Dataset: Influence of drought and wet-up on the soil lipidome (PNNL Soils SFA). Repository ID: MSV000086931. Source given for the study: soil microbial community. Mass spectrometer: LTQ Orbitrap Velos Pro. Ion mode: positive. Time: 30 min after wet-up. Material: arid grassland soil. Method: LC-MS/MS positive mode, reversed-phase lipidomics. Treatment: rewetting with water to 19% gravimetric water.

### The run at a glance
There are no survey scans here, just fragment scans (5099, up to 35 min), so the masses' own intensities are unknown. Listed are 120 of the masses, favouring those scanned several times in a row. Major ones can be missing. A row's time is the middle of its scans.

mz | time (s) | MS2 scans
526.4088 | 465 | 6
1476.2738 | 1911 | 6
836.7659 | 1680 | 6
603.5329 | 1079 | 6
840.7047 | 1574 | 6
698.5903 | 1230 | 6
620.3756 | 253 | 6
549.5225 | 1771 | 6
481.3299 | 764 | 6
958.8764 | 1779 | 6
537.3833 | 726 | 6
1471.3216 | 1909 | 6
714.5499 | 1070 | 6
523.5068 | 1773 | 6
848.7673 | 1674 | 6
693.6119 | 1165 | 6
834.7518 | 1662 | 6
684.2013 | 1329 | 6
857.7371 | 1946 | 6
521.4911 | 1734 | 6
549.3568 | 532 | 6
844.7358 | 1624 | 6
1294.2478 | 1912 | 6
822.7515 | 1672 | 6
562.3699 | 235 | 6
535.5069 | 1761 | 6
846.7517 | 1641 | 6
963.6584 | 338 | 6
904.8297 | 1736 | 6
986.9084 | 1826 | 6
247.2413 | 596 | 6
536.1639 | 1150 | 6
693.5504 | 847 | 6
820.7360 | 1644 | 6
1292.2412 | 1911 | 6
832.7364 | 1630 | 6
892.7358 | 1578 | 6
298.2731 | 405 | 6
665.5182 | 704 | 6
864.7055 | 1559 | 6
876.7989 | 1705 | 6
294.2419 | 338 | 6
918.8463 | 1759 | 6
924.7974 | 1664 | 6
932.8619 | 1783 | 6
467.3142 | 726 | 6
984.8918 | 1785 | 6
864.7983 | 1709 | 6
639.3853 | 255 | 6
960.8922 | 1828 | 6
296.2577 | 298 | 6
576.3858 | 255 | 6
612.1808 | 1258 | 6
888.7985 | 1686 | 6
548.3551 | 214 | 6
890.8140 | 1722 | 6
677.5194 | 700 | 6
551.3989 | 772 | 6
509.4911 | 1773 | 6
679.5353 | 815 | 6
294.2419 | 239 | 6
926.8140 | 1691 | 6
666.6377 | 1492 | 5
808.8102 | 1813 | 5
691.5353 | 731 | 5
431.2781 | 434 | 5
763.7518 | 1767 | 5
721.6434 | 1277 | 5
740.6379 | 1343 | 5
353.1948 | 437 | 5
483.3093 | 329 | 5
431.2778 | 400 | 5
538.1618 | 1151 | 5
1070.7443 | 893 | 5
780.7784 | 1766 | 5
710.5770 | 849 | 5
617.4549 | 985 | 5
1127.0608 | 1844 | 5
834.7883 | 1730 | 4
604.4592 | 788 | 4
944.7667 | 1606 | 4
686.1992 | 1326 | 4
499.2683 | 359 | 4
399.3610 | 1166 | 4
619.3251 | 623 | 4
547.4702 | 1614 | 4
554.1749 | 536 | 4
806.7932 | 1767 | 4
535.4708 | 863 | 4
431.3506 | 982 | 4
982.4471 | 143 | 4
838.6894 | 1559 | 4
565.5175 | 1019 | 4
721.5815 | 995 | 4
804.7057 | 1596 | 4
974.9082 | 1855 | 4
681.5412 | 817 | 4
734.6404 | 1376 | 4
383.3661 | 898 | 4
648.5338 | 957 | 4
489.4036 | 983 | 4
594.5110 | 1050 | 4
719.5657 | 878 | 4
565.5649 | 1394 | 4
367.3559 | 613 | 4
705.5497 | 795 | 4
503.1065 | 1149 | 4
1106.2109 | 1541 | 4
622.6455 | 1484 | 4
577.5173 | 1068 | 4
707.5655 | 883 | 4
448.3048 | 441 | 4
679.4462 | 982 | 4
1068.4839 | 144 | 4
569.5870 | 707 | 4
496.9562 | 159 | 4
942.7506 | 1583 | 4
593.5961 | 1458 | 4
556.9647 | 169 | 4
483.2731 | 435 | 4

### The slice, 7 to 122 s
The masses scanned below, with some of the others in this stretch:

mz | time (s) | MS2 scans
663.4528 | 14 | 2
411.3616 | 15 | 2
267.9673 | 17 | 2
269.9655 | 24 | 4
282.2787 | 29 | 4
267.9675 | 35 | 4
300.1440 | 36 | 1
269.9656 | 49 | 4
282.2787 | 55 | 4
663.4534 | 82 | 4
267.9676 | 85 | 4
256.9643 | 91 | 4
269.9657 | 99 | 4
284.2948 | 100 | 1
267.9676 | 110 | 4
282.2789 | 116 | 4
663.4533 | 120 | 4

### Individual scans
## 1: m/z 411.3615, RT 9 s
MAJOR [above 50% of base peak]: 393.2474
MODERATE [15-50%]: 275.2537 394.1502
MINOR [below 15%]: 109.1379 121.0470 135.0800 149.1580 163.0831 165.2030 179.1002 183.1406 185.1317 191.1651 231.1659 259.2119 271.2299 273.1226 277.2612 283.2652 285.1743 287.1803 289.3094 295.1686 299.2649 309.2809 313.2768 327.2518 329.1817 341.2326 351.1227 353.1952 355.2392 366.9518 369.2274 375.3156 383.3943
Ion formula probably C29H47O+. This scan alone may not settle the call. Some main peaks are unassigned, so the spectrum may be mixed.

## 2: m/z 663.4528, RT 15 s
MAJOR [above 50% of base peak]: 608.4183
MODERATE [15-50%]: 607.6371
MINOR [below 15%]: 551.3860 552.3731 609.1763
Composition C42H64O4P+; not identified further. This scan alone may not settle the call.

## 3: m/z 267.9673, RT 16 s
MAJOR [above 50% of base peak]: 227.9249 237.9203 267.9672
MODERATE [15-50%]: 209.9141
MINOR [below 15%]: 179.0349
Reads as inorganic or metal-containing ion. (p = 0.80)

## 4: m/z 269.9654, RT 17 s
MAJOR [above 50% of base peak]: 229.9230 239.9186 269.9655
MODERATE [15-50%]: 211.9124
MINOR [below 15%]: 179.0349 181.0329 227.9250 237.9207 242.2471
Reads as inorganic or metal-containing ion. (p = 0.80)

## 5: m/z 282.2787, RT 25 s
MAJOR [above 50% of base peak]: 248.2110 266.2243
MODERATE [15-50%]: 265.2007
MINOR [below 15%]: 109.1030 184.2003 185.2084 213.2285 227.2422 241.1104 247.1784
Ion formula probably C18H36NO+. Some main peaks are unassigned, so the spectrum may be mixed.

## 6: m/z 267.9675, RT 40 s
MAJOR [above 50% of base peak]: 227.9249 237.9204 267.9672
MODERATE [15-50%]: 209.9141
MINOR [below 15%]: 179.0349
Reads as inorganic or metal-containing ion. (p = 0.80)

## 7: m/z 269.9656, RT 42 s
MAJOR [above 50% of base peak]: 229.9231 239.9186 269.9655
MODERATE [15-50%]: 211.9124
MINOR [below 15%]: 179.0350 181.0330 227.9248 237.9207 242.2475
Reads as inorganic or metal-containing ion. (p = 0.80)

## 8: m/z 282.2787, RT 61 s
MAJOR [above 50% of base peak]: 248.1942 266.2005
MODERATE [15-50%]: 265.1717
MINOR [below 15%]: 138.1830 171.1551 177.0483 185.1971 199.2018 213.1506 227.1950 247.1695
Ion formula probably C18H36NO+. This scan alone may not settle the call. Some main peaks are unassigned, so the spectrum may be mixed.

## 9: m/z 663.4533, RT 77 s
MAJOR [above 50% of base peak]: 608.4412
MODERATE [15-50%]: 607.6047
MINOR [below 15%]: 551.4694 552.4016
Composition C42H64O4P+; not identified further. This scan alone may not settle the call.

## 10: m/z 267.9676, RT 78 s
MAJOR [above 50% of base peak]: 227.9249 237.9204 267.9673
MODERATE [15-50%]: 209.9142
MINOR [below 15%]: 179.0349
Reads as inorganic or metal-containing ion. (p = 0.80)

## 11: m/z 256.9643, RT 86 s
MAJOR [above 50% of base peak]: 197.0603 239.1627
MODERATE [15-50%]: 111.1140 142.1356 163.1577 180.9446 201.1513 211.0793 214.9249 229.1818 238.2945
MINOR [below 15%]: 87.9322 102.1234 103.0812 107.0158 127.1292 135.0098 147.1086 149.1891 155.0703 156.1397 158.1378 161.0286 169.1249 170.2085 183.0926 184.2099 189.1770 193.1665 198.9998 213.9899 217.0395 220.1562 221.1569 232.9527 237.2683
Reads as inorganic or metal-containing ion. This scan alone may not settle the call. (p = 0.78)

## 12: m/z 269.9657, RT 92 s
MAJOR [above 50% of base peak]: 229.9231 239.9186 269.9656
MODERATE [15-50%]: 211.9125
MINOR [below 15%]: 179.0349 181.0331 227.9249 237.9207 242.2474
Reads as inorganic or metal-containing ion. (p = 0.80)

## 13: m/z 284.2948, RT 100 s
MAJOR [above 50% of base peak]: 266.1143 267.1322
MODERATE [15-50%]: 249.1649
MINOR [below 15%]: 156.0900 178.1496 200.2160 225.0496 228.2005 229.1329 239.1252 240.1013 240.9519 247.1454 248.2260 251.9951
Ion formula probably C18H38NO+. This scan alone may not settle the call. Some main peaks are unassigned, so the spectrum may be mixed.

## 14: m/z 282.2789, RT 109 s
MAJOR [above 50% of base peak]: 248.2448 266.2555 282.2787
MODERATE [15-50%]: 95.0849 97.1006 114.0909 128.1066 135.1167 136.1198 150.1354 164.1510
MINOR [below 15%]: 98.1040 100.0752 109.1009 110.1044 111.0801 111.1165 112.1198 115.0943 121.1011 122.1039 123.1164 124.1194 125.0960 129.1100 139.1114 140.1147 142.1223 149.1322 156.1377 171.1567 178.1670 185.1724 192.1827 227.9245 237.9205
Composition C18H36NO+; not identified further. Some main peaks are unassigned, so the spectrum may be mixed.

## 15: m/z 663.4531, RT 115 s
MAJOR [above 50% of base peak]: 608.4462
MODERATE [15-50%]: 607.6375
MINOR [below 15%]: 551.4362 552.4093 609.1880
Composition C42H64O4P+; not identified further. This scan alone may not settle the call. Some main peaks are unassigned, so the spectrum may be mixed.

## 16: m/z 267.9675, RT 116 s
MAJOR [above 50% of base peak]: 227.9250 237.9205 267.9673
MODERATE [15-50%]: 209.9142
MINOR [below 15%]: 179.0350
Reads as inorganic or metal-containing ion. (p = 0.80)

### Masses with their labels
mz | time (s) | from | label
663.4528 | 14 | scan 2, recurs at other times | probably C42H64O4P+ (perhaps background, or a peak's tail)
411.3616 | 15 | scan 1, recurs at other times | tentatively C29H47O+ (the spectrum may be mixed) (perhaps background, or a peak's tail)
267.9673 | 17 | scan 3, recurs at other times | probably an inorganic or metal-containing ion (perhaps background, or a peak's tail)
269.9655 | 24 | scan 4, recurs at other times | probably an inorganic or metal-containing ion (perhaps background, or a peak's tail)
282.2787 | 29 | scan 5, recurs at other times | tentatively C18H36NO+ (the spectrum may be mixed) (perhaps background, or a peak's tail)
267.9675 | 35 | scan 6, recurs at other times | probably an inorganic or metal-containing ion (perhaps background, or a peak's tail)
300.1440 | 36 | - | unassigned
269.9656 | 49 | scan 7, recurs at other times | probably an inorganic or metal-containing ion (perhaps background, or a peak's tail)
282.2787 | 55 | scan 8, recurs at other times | tentatively C18H36NO+ (the spectrum may be mixed) (perhaps background, or a peak's tail)
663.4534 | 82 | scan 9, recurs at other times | probably C42H64O4P+ (perhaps background, or a peak's tail)
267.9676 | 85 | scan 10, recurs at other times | probably an inorganic or metal-containing ion (perhaps background, or a peak's tail)
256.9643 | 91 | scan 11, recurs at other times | probably an inorganic or metal-containing ion (perhaps background, or a peak's tail)
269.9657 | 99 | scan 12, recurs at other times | probably an inorganic or metal-containing ion (perhaps background, or a peak's tail)
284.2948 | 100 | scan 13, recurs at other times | tentatively C18H38NO+ (the spectrum may be mixed) (perhaps background, or a peak's tail)
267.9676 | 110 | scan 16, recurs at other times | probably an inorganic or metal-containing ion (perhaps background, or a peak's tail)
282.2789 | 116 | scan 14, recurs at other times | probably C18H36NO+ (the spectrum may be mixed) (perhaps background, or a peak's tail)
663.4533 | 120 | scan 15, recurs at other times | probably C42H64O4P+ (the spectrum may be mixed) (perhaps background, or a peak's tail)